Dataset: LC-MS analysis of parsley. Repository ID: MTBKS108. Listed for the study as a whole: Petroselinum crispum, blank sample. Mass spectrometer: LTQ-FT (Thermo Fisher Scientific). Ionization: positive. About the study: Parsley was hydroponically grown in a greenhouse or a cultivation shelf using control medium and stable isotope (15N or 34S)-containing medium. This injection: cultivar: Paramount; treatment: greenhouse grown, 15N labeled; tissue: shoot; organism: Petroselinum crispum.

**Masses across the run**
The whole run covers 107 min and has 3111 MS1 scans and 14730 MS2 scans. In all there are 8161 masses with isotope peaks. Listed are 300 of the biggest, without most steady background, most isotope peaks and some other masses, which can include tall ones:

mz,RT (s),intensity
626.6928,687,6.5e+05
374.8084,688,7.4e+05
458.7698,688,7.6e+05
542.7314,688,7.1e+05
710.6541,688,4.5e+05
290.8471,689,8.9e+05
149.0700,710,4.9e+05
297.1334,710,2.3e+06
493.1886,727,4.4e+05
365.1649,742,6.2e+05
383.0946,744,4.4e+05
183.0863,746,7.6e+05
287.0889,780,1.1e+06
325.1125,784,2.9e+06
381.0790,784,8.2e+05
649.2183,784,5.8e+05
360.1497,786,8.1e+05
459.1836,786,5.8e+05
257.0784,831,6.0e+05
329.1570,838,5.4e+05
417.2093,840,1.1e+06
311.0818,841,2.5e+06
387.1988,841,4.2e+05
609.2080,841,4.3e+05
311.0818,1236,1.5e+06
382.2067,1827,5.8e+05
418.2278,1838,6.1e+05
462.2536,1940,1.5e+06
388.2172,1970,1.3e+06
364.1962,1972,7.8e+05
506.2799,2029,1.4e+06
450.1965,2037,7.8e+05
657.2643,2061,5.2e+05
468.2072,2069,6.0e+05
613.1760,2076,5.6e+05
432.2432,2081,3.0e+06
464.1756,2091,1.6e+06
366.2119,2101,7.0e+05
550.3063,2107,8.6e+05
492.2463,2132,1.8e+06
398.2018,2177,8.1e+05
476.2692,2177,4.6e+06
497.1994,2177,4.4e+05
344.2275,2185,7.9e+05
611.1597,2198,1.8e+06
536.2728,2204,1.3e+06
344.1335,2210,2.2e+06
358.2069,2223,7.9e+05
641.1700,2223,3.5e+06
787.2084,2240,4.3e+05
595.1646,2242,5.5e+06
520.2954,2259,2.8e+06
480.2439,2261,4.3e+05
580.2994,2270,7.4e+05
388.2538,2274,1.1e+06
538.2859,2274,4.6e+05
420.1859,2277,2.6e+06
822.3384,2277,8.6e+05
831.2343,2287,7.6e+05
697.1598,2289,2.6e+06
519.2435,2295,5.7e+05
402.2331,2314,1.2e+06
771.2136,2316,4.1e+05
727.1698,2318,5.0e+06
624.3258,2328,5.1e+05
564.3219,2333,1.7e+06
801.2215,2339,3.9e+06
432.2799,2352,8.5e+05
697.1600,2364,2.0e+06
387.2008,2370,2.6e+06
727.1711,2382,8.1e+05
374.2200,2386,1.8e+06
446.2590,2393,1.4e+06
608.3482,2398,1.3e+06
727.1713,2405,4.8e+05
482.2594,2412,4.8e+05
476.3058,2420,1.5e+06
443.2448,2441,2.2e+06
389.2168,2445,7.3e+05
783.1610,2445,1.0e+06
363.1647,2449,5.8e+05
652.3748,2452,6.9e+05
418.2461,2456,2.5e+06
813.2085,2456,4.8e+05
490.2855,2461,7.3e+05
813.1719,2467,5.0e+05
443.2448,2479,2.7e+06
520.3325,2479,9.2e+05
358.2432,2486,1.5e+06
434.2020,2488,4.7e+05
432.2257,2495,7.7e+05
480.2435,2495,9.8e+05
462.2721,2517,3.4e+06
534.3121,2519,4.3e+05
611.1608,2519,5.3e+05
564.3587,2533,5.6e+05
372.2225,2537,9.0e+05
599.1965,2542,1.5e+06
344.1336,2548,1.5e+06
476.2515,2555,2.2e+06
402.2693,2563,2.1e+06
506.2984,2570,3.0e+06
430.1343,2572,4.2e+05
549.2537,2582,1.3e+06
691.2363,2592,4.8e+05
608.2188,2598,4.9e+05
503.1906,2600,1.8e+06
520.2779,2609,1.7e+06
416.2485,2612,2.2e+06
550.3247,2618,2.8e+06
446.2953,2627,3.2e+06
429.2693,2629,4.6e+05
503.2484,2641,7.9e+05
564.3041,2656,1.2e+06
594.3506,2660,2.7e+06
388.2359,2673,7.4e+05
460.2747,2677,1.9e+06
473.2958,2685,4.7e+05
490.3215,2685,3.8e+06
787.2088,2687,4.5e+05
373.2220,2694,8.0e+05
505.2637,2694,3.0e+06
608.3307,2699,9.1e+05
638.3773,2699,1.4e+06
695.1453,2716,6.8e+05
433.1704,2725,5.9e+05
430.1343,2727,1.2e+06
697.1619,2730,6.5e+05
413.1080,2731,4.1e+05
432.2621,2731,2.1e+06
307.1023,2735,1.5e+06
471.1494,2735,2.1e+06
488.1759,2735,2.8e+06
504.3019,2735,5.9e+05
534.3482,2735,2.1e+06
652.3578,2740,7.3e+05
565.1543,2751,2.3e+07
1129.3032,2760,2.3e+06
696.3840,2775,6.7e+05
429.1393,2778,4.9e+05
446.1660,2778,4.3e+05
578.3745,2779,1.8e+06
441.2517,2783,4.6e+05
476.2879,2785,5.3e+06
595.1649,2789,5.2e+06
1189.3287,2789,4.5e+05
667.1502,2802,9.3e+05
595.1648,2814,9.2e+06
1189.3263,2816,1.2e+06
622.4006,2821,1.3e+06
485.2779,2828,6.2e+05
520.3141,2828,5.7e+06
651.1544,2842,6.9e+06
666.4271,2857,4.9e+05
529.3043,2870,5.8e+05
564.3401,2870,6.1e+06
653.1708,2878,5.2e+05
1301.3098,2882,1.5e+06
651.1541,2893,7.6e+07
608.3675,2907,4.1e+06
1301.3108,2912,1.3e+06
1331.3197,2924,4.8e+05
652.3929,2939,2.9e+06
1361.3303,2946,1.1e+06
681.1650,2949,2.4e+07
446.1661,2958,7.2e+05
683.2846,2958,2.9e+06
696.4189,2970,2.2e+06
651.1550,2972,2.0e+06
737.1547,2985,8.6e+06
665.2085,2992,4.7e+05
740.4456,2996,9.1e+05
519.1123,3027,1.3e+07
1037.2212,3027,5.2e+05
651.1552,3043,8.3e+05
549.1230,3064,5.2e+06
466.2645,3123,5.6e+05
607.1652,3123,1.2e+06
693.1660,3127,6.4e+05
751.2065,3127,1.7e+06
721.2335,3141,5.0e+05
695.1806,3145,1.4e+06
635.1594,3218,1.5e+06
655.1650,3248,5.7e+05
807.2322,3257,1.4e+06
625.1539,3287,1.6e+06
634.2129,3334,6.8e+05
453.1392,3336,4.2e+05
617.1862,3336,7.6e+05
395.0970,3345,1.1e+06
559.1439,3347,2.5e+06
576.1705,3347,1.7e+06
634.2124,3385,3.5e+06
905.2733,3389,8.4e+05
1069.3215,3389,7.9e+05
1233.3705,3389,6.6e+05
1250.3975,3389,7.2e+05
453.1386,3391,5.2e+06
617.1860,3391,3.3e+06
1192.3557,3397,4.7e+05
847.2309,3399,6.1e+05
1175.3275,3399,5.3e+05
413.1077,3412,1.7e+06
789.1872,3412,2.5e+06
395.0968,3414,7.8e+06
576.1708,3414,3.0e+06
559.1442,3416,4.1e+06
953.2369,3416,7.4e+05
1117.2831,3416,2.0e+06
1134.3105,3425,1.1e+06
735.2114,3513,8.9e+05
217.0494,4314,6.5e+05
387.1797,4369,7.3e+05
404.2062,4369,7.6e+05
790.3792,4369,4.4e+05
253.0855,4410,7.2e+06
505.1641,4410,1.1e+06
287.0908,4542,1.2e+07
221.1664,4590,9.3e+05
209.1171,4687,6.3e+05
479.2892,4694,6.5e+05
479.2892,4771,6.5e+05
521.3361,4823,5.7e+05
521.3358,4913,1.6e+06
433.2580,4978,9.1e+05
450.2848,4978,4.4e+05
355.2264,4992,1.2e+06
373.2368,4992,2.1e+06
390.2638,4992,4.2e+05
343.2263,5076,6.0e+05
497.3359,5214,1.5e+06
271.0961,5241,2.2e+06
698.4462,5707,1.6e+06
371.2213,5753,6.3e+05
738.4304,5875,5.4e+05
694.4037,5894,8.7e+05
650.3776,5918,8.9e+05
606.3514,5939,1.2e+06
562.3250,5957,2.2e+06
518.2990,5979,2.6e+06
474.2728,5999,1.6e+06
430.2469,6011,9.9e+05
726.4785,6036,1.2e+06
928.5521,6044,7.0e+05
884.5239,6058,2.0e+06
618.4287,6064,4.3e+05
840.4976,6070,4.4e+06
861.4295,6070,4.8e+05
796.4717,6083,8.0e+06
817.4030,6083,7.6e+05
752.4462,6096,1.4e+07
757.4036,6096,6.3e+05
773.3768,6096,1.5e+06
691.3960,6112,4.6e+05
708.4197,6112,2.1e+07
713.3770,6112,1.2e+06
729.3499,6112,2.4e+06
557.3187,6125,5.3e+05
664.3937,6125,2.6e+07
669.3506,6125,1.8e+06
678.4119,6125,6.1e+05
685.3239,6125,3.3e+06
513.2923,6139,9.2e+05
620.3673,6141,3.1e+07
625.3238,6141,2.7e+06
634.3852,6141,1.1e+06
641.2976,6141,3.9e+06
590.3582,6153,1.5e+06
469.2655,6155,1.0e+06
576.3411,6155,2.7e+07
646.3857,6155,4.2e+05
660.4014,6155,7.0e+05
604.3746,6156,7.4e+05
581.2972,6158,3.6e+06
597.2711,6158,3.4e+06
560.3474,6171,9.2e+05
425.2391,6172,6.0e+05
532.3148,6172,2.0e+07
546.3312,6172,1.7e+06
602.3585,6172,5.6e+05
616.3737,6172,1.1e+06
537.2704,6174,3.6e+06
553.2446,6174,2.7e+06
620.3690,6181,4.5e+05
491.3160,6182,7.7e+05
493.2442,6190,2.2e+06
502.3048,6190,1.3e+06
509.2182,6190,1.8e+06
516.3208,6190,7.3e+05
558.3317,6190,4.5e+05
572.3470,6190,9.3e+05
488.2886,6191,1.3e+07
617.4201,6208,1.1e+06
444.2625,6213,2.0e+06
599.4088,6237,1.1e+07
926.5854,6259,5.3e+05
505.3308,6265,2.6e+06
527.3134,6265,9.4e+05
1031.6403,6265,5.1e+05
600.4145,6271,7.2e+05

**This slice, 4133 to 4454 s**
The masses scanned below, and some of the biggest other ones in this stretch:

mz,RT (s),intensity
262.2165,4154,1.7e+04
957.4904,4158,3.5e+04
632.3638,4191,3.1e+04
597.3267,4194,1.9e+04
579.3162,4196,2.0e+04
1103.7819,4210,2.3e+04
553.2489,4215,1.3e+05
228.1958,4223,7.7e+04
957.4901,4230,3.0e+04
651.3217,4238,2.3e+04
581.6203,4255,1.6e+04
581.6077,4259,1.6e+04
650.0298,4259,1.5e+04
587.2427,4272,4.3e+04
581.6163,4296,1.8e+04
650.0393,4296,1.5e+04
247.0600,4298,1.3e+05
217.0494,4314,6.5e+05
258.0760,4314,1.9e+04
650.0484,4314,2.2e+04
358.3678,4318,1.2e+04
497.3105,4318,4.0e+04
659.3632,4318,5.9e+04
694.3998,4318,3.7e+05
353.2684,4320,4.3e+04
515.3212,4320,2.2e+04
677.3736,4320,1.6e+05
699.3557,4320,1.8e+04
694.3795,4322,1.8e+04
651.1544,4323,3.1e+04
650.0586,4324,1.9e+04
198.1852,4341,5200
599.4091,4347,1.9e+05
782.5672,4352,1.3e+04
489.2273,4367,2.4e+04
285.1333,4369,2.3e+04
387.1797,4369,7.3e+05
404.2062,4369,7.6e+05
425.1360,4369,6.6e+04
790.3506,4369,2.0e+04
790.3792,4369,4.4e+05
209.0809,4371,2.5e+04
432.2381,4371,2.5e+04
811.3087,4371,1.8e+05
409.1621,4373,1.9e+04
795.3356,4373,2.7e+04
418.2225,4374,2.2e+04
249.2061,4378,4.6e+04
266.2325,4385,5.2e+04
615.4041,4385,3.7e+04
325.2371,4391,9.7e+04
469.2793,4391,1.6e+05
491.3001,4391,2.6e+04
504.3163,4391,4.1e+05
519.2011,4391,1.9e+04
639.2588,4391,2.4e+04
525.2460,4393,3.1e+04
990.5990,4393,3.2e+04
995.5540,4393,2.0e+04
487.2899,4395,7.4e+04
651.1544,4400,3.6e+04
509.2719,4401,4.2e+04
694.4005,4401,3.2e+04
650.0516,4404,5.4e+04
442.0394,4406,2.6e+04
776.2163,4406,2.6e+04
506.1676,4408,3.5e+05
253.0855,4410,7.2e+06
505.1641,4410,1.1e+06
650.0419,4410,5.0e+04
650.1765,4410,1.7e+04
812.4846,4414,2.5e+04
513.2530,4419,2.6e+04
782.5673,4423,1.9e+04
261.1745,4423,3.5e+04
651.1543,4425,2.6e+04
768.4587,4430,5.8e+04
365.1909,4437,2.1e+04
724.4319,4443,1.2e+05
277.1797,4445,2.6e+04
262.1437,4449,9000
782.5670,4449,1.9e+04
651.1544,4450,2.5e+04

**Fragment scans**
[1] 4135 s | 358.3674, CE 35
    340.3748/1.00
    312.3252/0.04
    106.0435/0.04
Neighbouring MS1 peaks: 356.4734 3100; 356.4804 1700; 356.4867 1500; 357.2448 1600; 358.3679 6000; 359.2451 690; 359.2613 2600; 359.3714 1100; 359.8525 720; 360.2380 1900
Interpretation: Tentative composition C22H48NO2+. Some main peaks are unassigned, so the spectrum may be mixed.

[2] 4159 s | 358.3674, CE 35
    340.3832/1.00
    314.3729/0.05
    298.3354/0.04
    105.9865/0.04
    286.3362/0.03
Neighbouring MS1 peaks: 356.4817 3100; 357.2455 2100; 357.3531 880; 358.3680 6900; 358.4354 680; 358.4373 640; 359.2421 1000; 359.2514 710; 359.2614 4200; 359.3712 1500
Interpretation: Tentative composition C22H48NO2+. Some main peaks are unassigned, so the spectrum may be mixed.

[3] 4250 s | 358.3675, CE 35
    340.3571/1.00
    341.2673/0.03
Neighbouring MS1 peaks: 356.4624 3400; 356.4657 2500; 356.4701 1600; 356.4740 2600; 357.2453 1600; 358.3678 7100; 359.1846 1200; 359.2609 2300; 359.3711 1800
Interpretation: Composition C22H48NO2+; not identified further. (p = 0.96)

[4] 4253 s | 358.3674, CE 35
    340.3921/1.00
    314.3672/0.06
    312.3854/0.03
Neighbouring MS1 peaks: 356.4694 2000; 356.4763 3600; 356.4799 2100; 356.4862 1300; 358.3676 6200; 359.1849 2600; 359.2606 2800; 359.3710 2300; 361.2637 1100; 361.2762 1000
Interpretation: Tentative composition C22H48NO2+. Some main peaks are unassigned, so the spectrum may be mixed.

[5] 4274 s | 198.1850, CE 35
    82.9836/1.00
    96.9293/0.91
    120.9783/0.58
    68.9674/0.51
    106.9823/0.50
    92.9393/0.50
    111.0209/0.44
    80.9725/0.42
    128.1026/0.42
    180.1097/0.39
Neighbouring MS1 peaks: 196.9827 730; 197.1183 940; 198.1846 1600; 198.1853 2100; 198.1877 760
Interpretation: Tentative composition C12H24NO+. Some main peaks are unassigned, so the spectrum may be mixed. The spectrum may be mixed.

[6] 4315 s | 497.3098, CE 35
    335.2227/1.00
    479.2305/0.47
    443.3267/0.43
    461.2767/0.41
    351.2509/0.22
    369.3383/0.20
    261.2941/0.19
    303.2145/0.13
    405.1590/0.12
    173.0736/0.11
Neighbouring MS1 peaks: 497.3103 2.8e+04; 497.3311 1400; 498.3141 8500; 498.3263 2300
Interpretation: Neutral losses: C6H10O4 to 351.2509. Tentative composition C27H45O8+. Some main peaks are unassigned, so the spectrum may be mixed.

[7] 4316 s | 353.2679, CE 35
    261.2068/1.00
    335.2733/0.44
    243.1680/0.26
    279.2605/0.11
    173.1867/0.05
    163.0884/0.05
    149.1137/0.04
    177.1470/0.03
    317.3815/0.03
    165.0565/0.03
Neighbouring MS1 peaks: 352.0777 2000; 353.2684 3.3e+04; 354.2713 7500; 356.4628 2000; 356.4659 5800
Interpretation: Tentative composition C21H37O4+. (p = 0.66)

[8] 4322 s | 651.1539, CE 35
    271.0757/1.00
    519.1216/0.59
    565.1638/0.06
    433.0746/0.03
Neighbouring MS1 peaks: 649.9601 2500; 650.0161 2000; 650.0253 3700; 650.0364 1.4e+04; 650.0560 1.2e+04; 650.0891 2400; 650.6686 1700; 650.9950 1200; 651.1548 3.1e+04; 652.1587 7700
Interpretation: Formula candidates: C23H32N4O16P+, score 0.17. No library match.

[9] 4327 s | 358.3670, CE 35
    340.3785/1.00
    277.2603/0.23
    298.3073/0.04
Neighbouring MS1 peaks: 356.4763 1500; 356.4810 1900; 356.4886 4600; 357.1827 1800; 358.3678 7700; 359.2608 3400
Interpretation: Tentative composition C22H48NO2+. A better scan would help confirm this. Some main peaks are unassigned, so the spectrum may be mixed.

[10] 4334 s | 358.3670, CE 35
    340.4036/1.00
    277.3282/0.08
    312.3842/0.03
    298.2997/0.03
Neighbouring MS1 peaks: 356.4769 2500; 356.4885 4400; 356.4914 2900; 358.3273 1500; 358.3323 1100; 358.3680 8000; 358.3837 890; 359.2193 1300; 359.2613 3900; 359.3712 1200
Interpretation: Tentative composition C22H48NO2+. A better scan would help confirm this. Some main peaks are unassigned, so the spectrum may be mixed.

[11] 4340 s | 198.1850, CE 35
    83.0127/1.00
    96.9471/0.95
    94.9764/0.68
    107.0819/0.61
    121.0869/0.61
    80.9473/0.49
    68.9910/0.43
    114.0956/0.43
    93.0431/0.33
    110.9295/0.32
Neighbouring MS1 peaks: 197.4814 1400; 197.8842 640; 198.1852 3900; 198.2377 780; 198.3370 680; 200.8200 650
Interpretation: Tentative composition C12H24NO+. Some main peaks are unassigned, so the spectrum may be mixed.

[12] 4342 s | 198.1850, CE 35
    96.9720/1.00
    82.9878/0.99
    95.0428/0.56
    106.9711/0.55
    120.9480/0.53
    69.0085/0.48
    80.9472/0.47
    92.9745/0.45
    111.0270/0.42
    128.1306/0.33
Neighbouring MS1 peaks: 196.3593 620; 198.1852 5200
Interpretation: Tentative composition C12H24NO+. Some main peaks are unassigned, so the spectrum may be mixed.

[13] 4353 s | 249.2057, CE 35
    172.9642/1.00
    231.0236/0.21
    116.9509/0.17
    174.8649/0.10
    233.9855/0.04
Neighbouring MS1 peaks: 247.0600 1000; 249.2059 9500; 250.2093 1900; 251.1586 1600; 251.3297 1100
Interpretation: Likely inorganic or metal-containing ion. A better scan would help confirm this. (p = 0.78)

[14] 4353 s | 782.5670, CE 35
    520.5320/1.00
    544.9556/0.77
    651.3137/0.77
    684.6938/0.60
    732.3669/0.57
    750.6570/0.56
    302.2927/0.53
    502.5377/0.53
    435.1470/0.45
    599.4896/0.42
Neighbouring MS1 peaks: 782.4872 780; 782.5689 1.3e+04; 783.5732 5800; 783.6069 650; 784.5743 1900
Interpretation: Tentative composition C44H81NO8P+. A better scan would help confirm this. Some main peaks are unassigned, so the spectrum may be mixed.

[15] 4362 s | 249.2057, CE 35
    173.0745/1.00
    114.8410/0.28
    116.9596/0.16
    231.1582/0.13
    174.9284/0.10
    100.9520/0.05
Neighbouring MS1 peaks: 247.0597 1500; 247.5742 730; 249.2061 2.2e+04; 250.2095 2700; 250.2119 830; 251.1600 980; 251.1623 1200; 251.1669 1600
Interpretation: Likely inorganic or metal-containing ion. A better scan would help confirm this. (p = 0.78)

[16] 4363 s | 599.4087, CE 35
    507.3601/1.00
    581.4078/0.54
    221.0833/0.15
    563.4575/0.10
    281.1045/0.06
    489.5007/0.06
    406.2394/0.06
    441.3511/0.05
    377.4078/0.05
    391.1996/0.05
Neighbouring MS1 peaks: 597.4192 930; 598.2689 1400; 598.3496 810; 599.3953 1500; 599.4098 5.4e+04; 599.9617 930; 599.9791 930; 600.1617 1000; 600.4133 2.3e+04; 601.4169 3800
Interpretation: Tentative composition C40H55O4+. (p = 0.54)

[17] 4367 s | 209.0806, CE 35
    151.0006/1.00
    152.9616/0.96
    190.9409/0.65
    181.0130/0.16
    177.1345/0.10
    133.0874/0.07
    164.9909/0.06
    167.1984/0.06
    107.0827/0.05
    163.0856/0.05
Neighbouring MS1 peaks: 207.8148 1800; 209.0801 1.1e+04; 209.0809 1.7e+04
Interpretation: Tentative composition C11H13O4+. This spectrum alone may not be enough to confirm it. Some main peaks are unassigned, so the spectrum may be mixed.

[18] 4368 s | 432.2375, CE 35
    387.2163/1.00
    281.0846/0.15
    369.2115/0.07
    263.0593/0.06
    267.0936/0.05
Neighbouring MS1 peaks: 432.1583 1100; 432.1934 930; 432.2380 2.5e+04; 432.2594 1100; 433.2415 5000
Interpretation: Neutral losses: CH3NO to 387.2163. Formula candidates: C24H34NO6+, score 0.16. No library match.

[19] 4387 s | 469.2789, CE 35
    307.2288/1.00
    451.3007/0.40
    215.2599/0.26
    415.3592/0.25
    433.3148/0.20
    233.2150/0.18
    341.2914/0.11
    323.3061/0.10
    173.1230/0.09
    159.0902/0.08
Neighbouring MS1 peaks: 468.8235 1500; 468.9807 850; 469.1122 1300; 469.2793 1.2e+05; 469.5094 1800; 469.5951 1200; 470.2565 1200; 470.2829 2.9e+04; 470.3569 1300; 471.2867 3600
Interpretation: Tentative composition C25H41O8+. Some main peaks are unassigned, so the spectrum may be mixed.

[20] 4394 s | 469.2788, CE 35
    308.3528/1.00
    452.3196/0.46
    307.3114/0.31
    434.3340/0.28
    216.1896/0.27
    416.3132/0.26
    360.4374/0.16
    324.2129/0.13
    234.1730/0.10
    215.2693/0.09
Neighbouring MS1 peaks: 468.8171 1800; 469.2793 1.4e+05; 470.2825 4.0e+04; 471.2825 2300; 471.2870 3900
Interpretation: Formula: undetermined. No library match.

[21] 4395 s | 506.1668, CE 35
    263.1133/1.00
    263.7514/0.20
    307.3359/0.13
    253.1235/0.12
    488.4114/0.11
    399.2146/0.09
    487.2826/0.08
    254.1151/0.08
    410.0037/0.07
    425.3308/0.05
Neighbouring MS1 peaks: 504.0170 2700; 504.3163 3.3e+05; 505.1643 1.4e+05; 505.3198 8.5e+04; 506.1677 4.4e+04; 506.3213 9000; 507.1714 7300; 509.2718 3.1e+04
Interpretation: Formula candidates: C24H28NO11+, score 0.20. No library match.

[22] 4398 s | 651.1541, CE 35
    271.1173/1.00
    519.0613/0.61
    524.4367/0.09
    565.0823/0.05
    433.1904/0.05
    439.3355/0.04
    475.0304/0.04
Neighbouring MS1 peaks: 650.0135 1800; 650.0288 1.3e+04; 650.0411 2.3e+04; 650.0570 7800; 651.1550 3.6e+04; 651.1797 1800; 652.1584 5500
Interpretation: Formula candidates: C23H32N4O16P+, score 0.11. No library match.

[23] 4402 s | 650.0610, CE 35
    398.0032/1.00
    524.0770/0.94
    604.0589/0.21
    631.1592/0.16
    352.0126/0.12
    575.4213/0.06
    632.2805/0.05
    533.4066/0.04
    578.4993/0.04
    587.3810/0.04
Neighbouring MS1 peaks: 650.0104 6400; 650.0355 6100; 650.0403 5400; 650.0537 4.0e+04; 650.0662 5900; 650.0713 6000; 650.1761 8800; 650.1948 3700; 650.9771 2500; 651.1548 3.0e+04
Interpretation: Formula candidates: C18H26N3O19P2+, score 0.09. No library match. The spectrum may be mixed.

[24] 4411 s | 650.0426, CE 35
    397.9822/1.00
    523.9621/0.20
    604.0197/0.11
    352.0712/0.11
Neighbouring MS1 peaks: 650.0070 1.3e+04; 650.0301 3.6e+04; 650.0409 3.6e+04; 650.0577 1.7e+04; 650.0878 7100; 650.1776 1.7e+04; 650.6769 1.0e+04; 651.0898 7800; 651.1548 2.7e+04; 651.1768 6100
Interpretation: Likely inorganic or metal-containing ion. (p = 0.65) The spectrum may be mixed.

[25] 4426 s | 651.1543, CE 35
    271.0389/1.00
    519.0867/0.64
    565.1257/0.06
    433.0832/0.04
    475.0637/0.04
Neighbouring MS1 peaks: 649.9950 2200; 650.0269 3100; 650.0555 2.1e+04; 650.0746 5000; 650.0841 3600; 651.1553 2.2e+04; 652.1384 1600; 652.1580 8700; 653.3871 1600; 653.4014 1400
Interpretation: Formula candidates: C21H37N2O17P2+, score 0.10. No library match.

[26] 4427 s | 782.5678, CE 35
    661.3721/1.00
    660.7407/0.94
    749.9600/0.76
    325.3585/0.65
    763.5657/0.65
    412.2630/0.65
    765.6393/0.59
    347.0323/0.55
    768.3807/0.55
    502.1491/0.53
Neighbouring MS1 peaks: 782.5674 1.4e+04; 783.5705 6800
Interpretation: Tentative composition C44H81NO8P+. A better scan would help confirm this. Some main peaks are unassigned, so the spectrum may be mixed.

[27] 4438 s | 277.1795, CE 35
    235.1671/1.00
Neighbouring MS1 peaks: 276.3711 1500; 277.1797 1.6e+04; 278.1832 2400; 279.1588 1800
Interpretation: Tentative composition C17H25O3+. A better scan would help confirm this.

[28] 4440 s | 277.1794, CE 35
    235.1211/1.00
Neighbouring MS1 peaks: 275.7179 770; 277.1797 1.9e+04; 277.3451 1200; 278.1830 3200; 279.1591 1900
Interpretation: Tentative composition C17H25O3+. A better scan would help confirm this. Some main peaks are unassigned, so the spectrum may be mixed.

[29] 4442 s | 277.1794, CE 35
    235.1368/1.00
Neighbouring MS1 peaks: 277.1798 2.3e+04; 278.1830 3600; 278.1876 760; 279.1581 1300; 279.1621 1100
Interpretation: Tentative composition C17H25O3+. A better scan would help confirm this. Some main peaks are unassigned, so the spectrum may be mixed.

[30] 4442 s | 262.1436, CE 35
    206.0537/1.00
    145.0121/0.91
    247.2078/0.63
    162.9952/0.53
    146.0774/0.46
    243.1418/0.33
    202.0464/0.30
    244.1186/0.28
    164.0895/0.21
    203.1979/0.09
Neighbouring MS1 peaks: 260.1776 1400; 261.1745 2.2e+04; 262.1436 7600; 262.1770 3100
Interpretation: Tentative composition C15H20NO3+. A better scan would help confirm this. Some main peaks are unassigned, so the spectrum may be mixed.

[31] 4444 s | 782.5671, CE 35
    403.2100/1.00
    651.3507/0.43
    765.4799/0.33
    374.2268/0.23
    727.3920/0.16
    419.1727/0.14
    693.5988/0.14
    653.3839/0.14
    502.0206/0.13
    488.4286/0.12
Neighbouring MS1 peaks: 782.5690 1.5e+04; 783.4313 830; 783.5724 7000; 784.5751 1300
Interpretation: Tentative composition C44H81NO8P+. A better scan would help confirm this.

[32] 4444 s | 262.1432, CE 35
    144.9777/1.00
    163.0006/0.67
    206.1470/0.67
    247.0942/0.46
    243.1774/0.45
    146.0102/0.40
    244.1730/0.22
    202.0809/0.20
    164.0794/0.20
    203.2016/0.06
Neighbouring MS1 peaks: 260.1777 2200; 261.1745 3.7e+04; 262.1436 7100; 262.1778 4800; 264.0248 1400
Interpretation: Tentative composition C15H20NO3+. A better scan would help confirm this. Some main peaks are unassigned, so the spectrum may be mixed.

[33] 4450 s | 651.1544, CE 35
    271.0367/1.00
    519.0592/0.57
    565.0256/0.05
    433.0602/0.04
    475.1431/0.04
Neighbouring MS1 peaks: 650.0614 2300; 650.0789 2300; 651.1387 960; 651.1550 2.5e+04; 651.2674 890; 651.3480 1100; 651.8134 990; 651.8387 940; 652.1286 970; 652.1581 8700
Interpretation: Formula candidates: C27H32NaO17+, score 0.47. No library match.

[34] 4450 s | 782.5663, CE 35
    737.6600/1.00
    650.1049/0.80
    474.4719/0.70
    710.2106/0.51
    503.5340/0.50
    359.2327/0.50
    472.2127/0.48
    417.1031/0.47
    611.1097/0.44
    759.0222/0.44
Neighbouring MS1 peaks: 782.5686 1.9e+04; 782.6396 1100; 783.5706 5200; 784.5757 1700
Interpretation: Tentative composition C44H81NO8P+. A better scan would help confirm this. Some main peaks are unassigned, so the spectrum may be mixed.

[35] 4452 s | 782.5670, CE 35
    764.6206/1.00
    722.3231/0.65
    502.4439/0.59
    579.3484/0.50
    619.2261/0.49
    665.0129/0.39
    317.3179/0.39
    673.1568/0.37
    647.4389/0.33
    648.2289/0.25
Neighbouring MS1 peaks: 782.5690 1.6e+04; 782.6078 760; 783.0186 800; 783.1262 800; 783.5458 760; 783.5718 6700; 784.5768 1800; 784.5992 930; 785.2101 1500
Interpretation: Tentative composition C44H81NO8P+. A better scan would help confirm this. Some main peaks are unassigned, so the spectrum may be mixed.

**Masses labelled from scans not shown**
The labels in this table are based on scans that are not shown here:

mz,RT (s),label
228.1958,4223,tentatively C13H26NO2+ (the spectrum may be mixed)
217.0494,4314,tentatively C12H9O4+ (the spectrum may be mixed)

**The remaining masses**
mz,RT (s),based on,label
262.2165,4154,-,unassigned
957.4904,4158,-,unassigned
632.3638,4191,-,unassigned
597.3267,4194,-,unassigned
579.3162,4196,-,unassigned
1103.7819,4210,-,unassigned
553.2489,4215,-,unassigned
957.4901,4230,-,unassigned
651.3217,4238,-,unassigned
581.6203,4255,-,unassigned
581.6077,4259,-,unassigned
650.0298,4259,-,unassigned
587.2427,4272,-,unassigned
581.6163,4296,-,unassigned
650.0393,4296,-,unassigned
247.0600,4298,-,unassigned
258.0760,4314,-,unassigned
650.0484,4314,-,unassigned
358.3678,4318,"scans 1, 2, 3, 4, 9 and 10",tentatively C22H48NO2+ (the spectrum may be mixed)
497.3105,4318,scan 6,tentatively C27H45O8+ (the spectrum may be mixed)
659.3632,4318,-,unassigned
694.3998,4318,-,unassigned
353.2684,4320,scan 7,tentatively C21H37O4+
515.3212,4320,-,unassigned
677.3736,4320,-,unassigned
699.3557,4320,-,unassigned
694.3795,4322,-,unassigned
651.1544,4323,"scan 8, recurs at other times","unassigned (perhaps background, or a peak's tail)"
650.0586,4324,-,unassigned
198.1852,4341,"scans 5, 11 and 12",tentatively C12H24NO+ (the spectrum may be mixed)
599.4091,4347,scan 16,tentatively C40H55O4+
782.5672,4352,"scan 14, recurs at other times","tentatively C44H81NO8P+ (the spectrum may be mixed) (perhaps background, or a peak's tail)"
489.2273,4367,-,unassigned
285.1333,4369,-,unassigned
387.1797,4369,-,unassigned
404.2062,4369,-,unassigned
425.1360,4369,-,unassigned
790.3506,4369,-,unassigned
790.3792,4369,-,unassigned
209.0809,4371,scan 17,tentatively C11H13O4+ (the spectrum may be mixed)
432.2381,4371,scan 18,unassigned
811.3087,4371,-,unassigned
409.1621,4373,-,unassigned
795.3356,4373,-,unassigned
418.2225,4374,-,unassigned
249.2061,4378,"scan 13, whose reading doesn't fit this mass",unassigned
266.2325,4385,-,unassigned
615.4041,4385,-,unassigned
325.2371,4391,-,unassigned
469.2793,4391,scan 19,tentatively C25H41O8+ (the spectrum may be mixed)
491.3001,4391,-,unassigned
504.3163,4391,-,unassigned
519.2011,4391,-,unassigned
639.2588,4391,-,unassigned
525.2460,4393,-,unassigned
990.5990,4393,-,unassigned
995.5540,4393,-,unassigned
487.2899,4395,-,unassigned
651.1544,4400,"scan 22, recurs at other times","unassigned (perhaps background, or a peak's tail)"
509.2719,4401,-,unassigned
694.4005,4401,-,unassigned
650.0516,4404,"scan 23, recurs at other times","unassigned (perhaps background, or a peak's tail)"
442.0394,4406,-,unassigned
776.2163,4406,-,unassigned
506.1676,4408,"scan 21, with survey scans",probably an isotope peak of 505.1641
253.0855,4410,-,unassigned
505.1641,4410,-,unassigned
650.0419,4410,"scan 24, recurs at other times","probably an inorganic or metal-containing ion (perhaps background, or a peak's tail)"
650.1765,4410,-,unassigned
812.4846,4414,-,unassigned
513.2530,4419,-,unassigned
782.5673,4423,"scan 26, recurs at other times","tentatively C44H81NO8P+ (the spectrum may be mixed) (perhaps background, or a peak's tail)"
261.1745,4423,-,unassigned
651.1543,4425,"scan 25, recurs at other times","unassigned (perhaps background, or a peak's tail)"
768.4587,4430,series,"probably an ethoxylated polymer, in a series 44.026 Da apart in neutral mass"
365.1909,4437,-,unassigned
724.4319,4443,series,"probably an ethoxylated polymer, in a series 44.026 Da apart in neutral mass"
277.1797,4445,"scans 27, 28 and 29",tentatively C17H25O3+
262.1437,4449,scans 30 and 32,tentatively C15H20NO3+ (the spectrum may be mixed)
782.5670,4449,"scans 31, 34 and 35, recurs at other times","tentatively C44H81NO8P+ (perhaps background, or a peak's tail)"
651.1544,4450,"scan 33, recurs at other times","unassigned (perhaps background, or a peak's tail)"